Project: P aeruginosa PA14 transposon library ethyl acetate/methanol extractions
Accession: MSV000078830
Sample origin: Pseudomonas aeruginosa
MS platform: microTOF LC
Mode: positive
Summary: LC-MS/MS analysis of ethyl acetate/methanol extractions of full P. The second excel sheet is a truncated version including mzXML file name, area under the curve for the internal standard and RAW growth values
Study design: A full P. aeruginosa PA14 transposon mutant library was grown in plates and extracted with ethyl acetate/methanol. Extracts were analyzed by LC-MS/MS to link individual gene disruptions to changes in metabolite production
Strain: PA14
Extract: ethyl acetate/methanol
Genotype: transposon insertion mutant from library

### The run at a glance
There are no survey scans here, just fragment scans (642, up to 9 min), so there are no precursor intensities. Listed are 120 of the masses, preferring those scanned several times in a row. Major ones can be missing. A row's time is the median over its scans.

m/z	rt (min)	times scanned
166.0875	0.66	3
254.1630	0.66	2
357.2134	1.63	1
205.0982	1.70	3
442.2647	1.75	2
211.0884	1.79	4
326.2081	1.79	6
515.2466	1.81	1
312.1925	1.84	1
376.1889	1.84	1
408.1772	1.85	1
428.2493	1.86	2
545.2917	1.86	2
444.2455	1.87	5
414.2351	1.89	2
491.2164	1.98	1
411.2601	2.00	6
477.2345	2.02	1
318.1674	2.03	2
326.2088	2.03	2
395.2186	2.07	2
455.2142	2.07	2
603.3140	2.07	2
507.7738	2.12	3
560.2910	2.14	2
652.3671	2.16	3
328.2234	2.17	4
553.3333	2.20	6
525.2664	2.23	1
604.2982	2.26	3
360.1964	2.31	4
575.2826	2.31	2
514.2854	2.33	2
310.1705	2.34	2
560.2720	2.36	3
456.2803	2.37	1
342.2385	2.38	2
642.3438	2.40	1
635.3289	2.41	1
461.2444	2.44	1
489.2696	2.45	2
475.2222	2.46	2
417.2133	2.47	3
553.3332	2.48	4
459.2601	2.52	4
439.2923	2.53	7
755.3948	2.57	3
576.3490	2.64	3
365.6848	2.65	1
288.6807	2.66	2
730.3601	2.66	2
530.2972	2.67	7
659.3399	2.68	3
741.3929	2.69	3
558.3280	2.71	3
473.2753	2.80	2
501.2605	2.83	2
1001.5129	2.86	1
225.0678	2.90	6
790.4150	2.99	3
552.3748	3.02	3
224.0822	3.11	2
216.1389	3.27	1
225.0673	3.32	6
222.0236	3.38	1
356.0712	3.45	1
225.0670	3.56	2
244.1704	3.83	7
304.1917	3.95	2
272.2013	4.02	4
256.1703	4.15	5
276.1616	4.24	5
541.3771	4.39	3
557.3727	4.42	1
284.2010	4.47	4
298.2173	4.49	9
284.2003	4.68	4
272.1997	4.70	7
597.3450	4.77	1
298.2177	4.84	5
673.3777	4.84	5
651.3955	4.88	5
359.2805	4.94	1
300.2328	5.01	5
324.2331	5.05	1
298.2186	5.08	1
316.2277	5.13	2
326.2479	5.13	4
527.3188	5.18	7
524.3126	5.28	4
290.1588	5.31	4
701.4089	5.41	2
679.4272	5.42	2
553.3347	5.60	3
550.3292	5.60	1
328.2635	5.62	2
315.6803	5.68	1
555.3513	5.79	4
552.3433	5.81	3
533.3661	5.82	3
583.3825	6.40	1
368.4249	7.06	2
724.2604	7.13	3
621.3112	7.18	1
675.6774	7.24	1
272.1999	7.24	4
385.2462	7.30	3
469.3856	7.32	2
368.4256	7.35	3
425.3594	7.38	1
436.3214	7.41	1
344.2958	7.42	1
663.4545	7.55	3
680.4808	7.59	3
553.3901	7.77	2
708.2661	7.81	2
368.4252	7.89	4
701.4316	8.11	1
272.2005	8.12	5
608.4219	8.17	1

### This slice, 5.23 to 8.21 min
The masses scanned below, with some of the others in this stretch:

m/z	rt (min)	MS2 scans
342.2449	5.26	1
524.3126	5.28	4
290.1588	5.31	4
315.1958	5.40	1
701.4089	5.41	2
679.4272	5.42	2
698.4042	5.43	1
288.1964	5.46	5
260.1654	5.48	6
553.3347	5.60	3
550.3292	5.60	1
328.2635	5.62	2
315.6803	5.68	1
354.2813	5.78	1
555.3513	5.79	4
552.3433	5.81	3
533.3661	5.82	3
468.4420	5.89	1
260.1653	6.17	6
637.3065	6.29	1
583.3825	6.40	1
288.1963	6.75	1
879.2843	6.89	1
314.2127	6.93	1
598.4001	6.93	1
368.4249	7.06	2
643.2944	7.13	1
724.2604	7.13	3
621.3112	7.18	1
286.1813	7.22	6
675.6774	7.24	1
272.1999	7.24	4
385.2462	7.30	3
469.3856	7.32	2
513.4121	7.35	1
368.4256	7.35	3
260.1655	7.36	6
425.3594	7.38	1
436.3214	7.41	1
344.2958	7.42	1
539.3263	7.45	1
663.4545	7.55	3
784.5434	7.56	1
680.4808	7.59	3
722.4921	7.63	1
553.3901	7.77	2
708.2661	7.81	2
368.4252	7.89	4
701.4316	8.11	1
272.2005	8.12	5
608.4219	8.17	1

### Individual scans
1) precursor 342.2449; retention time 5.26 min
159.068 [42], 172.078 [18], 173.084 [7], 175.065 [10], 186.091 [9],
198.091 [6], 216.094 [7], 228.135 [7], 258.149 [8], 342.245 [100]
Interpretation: Ion formula probably C22H32NO2+. This scan alone may not settle the call. Confidence 0.85.
Fragment ions:
186.091 C12H12NO+
198.091 C13H12NO+
258.149 C16H20NO2+
342.245 C22H32NO2+ precursor

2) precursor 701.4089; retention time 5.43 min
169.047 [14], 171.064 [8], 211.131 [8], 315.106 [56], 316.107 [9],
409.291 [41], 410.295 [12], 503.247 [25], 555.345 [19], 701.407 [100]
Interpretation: [M+Na]+ of C34H62O13; a weak lead is CCCCCCCCCC(CC(=O)O)OC(=O)CC(CCCCCCC)OC1OC(C)C(O)C(O)C1OC1OC(C)C(O)C(O)C1O or something close to it. Confidence 0.52. Class: Fatty Acyls.
Fragment ions:
169.047 C6H10NaO4+
555.345 C28H52NaO9+
701.407 C34H62NaO13+ precursor
Ranked candidates for C34H62O13 [M+Na]+:
CCCCCCCCCC(CC(=O)O)OC(=O)CC(CCCCCCC)OC1OC(C)C(O)C(O)C1OC1OC(C)C(O)C(O)C1O, p=0.38
none of these, p=0.62

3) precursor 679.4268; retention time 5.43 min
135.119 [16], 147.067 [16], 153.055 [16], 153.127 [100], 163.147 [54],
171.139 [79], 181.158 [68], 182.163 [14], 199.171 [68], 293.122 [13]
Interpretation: Elutes with scan 2, and the two masses fit one molecule, C34H62O13, as [M+Na]+ there and [M+H]+ here. Going by this scan only: [M+H]+ of C34H62O13; a weak lead is CCCCCCCCCC(CC(=O)OC(CCCCCCC)CC(=O)O)OC1OC(C)C(O)C(O)C1OC1OC(C)C(O)C(O)C1O or something close to it. Confidence 0.52. Class: Fatty Acyls.
Fragment ions:
153.055 C8H9O3+
153.127 C10H17O+
163.147 C12H19+
171.139 C10H19O2+
181.158 C12H21O+
199.171 C12H23O2+
293.122 C12H21O8+
Ranked candidates for C34H62O13 [M+H]+:
CCCCCCCCCC(CC(=O)OC(CCCCCCC)CC(=O)O)OC1OC(C)C(O)C(O)C1OC1OC(C)C(O)C(O)C1O, p=0.18
CCCCCCCCCC(CC(=O)O)OC(=O)CC(CCCCCCC)OC1OC(C)C(O)C(O)C1OC1OC(C)C(O)C(O)C1O, p=0.14
none of these, p=0.68

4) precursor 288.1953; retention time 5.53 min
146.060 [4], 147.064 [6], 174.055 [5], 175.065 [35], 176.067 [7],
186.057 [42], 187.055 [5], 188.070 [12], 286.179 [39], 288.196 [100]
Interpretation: Ion formula C18H26NO2+; adduct and structure open.

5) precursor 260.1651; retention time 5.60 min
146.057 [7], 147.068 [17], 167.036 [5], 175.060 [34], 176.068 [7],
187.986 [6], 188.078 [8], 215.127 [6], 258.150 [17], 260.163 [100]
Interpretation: Ion C16H22NO2+, likely [M+H]+ of C16H21NO2; structure open.

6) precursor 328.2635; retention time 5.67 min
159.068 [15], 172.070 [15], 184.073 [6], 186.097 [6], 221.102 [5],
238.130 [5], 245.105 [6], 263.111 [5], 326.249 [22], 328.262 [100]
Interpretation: Ion formula probably C22H34NO+. This scan alone may not settle the call.

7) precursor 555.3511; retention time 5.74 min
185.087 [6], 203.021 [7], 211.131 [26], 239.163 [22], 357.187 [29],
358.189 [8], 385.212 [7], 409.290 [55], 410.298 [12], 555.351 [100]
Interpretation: Ion formula probably C28H52NaO9+. Confidence 0.53.
Fragment ions:
409.290 C22H42NaO5+
555.351 C28H52NaO9+ precursor

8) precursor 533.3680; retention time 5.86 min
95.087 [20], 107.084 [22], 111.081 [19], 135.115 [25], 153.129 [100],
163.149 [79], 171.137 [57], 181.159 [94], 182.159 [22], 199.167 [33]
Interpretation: [M+H]+ of C28H52O9; a weak lead is CCCCCCCCCC(CC(=O)OC(CCCCCCC)CC(=O)O)OC1OC(C)C(O)C(O)C1O or something close to it. Confidence 0.52. Class: Fatty Acyls.
Fragment ions:
95.087 C7H11+
107.084 C8H11+
111.081 C7H11O+
153.129 C10H17O+
163.149 C12H19+
171.137 C10H19O2+
181.159 C12H21O+
199.167 C12H23O2+
Ranked candidates for C28H52O9 [M+H]+:
CCCCCCCCCC(CC(=O)OC(CCCCCCC)CC(=O)O)OC1OC(C)C(O)C(O)C1O, p=0.26
CCCCCCCCCC(CC(=O)O)OC(=O)CC(CCCCCCC)OC1OC(C)C(O)C(O)C1O, p=0.18
none of these, p=0.56

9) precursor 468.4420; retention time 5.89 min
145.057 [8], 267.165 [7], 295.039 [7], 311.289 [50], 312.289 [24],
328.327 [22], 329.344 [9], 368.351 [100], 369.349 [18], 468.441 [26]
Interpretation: [M+H]+ of C29H57NO3; a weak lead is CCCCCCCCCCCCCCCCCC(=O)OCCN1C(C)(C)CC(O)CC1(C)C or something close to it. Confidence 0.64. Class: Fatty Acyls. This scan alone may not settle the call.
Fragment ions:
312.289 C19H38NO2+
329.344 C21H45O2+
368.351 C23H46NO2+
369.349 C27H45+
468.441 C29H58NO3+ precursor

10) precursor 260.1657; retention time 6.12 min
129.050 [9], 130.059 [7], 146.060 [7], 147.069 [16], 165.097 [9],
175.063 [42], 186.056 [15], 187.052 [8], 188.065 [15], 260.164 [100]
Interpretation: Ion formula probably C16H22NO2+.

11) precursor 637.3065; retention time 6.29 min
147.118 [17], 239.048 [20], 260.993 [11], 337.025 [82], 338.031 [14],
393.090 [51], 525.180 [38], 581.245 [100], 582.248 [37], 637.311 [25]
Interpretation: Ion formula probably C33H51O8P2+. Confidence 0.58.
Fragment ions:
147.118 C11H15+
393.090 C15H23O8P2+
525.180 C25H35O8P2+
581.245 C29H43O8P2+
637.311 C33H51O8P2+ precursor
Ranked candidates for C33H50O8P2 [M+H]+:
CC(C)(C)c1ccc(OP2(=O)OCC3(CO2)COP(=O)(Oc2ccc(C(C)(C)C)cc2C(C)(C)C)OC3)c(C(C)(C)C)c1, p=0.47
none of these, p=0.53

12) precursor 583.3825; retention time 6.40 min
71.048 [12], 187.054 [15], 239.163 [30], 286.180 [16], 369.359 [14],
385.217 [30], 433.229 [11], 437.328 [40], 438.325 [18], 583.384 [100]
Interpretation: Ion C30H56NaO9+, likely [M+Na]+ of C30H56O9; structure open. Confidence 0.90. Class: Fatty Acyls. This scan alone may not settle the call.
Fragment ions:
71.048 C4H7O+
385.217 C18H34NaO7+
583.384 C30H56NaO9+ precursor
Ranked candidates for C30H56O9 [M+Na]+:
CCCCCCCCCC(CC(=O)O)OC(=O)CC(CCCCCCCCC)OC1OC(C)C(O)C(O)C1O, p=0.45
none of these, p=0.55

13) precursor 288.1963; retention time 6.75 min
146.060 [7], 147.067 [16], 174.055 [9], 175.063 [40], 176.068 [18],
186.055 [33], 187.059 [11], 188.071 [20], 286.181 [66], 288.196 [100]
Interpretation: Ion formula C18H26NO2+; adduct and structure open.

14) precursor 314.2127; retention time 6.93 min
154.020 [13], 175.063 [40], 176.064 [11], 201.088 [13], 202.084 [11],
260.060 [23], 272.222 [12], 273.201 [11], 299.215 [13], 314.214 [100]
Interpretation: Ion formula probably C20H28NO2+. This scan alone may not settle the call.

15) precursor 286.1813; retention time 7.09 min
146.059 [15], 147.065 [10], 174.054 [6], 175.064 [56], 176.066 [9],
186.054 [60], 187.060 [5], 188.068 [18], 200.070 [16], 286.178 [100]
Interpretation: Probably not a sample metabolite as such: calcium adduct ion, CaC15H29NNa+. Confidence 0.79.

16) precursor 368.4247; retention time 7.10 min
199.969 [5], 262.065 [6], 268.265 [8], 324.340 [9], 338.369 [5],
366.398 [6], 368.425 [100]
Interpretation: Ion formula probably C25H54N+. This scan alone may not settle the call.

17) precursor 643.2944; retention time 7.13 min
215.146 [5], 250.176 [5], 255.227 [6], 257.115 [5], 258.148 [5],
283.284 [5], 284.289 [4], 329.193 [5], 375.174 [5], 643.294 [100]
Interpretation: Ion formula C33H50NaO7P2+; adduct and structure open. This ion alone may not settle the call.

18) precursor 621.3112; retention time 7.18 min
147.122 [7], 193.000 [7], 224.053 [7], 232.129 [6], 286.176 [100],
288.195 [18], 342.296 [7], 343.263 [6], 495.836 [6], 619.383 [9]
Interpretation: Ion formula C33H51O7P2+; adduct and structure open. This scan alone may not settle the call.

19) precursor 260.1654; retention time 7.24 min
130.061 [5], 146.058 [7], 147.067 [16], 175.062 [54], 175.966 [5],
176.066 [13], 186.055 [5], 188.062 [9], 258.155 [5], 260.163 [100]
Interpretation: Tentatively 2-heptyl-3-hydroxy-4(1H)-Quinolone, CCCCCCCc1nc2ccccc2c(O)c1O (C16H21NO2, [M+H]+). Confidence 0.65.
Ranked candidates for C16H21NO2 [M+H]+:
2-heptyl-3-hydroxy-4(1H)-Quinolone, CCCCCCCc1nc2ccccc2c(O)c1O, p=0.65
none of these, p=0.35

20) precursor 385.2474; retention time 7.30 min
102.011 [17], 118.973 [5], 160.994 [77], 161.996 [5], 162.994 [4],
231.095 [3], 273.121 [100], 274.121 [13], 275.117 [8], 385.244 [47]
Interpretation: Ion C19H37N4S2+, likely [M+H]+ of C19H36N4S2; structure open. Confidence 0.83.
Fragment ions:
118.973 C2H3N2S2+
273.121 C11H21N4S2+
385.244 C19H37N4S2+ precursor
Ranked candidates for C19H36N4S2 [M+H]+:
4,6-bis(octylsulfanyl)-1,3,5-triazin-2-amine, CCCCCCCCSc1nc(N)nc(SCCCCCCCC)n1, p=0.23
6-(dioctylamino)-1H-1,3,5-triazine-2,4-dithione, CCCCCCCCN(CCCCCCCC)c1nc(=S)[nH]c(=S)[nH]1, p=0.09
CCCCC(CC)CSc1nc(N)nc(SCC(CC)CCCC)n1 (in silico), p=0.07
6-[bis(2-ethylhexyl)amino]-1H-1,3,5-triazine-2,4-dithione, CCCCC(CC)CN(CC(CC)CCCC)c1nc(=S)[nH]c(=S)[nH]1, p=0.03
none of these, p=0.58

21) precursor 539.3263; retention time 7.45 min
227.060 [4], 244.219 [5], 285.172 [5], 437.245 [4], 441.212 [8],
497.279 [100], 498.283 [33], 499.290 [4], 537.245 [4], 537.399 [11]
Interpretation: Ion C31H49NaO4P+, likely [M+Na]+ of C31H49O4P; structure open. This ion alone may not settle the call. Confidence 0.76.
Fragment ions:
441.212 C24H35NaO4P+
497.279 C28H43NaO4P+

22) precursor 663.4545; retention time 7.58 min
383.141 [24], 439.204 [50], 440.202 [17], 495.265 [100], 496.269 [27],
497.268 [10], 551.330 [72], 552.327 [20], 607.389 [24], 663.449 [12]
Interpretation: Likely Tris(2,4-di-tert-butylphenyl)phosphate, CC(C)(C)c1ccc(OP(=O)(Oc2ccc(C(C)(C)C)cc2C(C)(C)C)Oc2ccc(C(C)(C)C)cc2C(C)(C)C)c(C(C)(C)C)c1 (C42H63O4P, [M+H]+). Confidence 0.83. Class: Organic phosphoric acids and derivatives.
Fragment ions:
383.141 C22H24O4P+
439.204 C26H32O4P+
495.265 C30H40O4P+
551.330 C34H48O4P+
607.389 C38H56O4P+
663.449 C42H64O4P+ precursor
Ranked candidates for C42H63O4P [M+H]+:
Tris(2,4-di-tert-butylphenyl)phosphate, CC(C)(C)c1ccc(OP(=O)(Oc2ccc(C(C)(C)C)cc2C(C)(C)C)Oc2ccc(C(C)(C)C)cc2C(C)(C)C)c(C(C)(C)C)c1, p=0.83
none of these, p=0.17

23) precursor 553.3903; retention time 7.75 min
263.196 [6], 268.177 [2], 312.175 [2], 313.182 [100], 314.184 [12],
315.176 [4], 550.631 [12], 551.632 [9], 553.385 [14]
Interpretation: Ion formula probably C30H58NaO5S+. Confidence 0.71.
Fragment ions:
263.196 C15H28NaO2+
553.385 C30H58NaO5S+ precursor
Ranked candidates for C30H58O5S [M+Na]+:
Didodecyl 3,3'-sulphinylbispropionate, CCCCCCCCCCCCOC(=O)CC[S+]([O-])CCC(=O)OCCCCCCCCCCCC, p=0.37
none of these, p=0.63

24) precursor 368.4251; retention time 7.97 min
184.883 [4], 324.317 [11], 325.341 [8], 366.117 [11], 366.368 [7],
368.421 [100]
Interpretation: Ion formula probably C25H54N+.

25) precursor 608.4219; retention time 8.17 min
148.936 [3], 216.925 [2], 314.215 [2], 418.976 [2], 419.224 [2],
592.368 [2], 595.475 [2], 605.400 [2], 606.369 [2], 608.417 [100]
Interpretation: Ion formula probably C36H60NNaO3P+. This ion alone may not settle the call.

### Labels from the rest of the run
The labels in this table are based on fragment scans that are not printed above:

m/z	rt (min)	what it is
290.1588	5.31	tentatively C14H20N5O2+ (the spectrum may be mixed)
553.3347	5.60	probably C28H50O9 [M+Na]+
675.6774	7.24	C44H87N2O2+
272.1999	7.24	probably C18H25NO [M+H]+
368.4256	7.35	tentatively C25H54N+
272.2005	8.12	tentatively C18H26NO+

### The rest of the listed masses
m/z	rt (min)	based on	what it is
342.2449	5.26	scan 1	tentatively C22H32NO2+
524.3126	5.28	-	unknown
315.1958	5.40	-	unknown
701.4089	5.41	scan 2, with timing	tentatively CCCCCCCCCC(CC(=O)O)OC(=O)CC(CCCCCCC)OC1OC(C)C(O)C(O)C1OC1OC(C)C(O)C(O)C1O or an isomer, C34H62O13 [M+Na]+, though it may just be [M+Na]+ of the molecule that gives 679.4272 (C34H62O13)
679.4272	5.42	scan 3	tentatively CCCCCCCCCC(CC(=O)OC(CCCCCCC)CC(=O)O)OC1OC(C)C(O)C(O)C1OC1OC(C)C(O)C(O)C1O or an isomer, C34H62O13 [M+H]+
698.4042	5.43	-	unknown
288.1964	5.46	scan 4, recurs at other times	probably C18H26NO2+ (perhaps background, or a peak's tail)
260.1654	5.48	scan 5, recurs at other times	probably C16H21NO2 [M+H]+ (perhaps background, or a peak's tail)
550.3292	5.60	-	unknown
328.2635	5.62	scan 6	tentatively C22H34NO+
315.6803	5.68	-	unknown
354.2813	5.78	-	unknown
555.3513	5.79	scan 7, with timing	probably [M+Na]+ of the molecule that gives 533.3661 (C28H52O9)
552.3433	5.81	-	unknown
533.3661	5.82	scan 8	tentatively CCCCCCCCCC(CC(=O)OC(CCCCCCC)CC(=O)O)OC1OC(C)C(O)C(O)C1O or an isomer, C28H52O9 [M+H]+
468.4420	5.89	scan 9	tentatively CCCCCCCCCCCCCCCCCC(=O)OCCN1C(C)(C)CC(O)CC1(C)C or an isomer, C29H57NO3 [M+H]+, usually a lab contaminant
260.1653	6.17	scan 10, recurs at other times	tentatively C16H22NO2+ (perhaps background, or a peak's tail)
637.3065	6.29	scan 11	tentatively C33H51O8P2+
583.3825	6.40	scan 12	probably C30H56O9 [M+Na]+
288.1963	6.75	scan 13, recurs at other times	probably C18H26NO2+ (perhaps background, or a peak's tail)
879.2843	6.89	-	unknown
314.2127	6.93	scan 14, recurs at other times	tentatively C20H28NO2+ (perhaps background, or a peak's tail)
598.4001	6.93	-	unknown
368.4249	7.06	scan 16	tentatively C25H54N+
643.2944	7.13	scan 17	probably C33H50NaO7P2+
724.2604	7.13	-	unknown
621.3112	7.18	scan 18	probably C33H51O7P2+
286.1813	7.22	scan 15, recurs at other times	probably a calcium adduct ion (perhaps background, or a peak's tail)
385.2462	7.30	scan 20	probably C19H36N4S2 [M+H]+
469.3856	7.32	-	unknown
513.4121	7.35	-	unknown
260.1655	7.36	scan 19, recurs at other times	tentatively 2-heptyl-3-hydroxy-4(1H)-Quinolone, C16H21NO2 [M+H]+ (perhaps background, or a peak's tail)
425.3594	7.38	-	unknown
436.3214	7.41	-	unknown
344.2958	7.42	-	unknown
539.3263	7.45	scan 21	probably C31H49O4P [M+Na]+
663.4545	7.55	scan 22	likely Tris(2,4-di-tert-butylphenyl)phosphate, C42H63O4P [M+H]+, usually a lab contaminant
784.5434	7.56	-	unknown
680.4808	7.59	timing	probably [M+NH4]+ of the molecule that gives 663.4545 (likely Tris(2,4-di-tert-butylphenyl)phosphate), usually a lab contaminant
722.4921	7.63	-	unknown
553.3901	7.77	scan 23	tentatively C30H58NaO5S+
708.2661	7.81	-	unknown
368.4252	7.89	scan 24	tentatively C25H54N+
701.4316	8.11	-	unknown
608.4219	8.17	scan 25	tentatively C36H60NNaO3P+

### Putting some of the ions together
- At 5.82 min, 2 masses probably come from one molecule, tentatively CCCCCCCCCC(CC(=O)OC(CCCCCCC)CC(=O)O)OC1OC(C)C(O)C(O)C1O or an isomer (C28H52O9): 533.3661 [M+H]+ and 555.3513 [M+Na]+.
- At 7.55 min, 2 masses probably come from one molecule, likely Tris(2,4-di-tert-butylphenyl)phosphate (C42H63O4P), usually a lab contaminant: 663.4545 [M+H]+ and 680.4808 [M+NH4]+.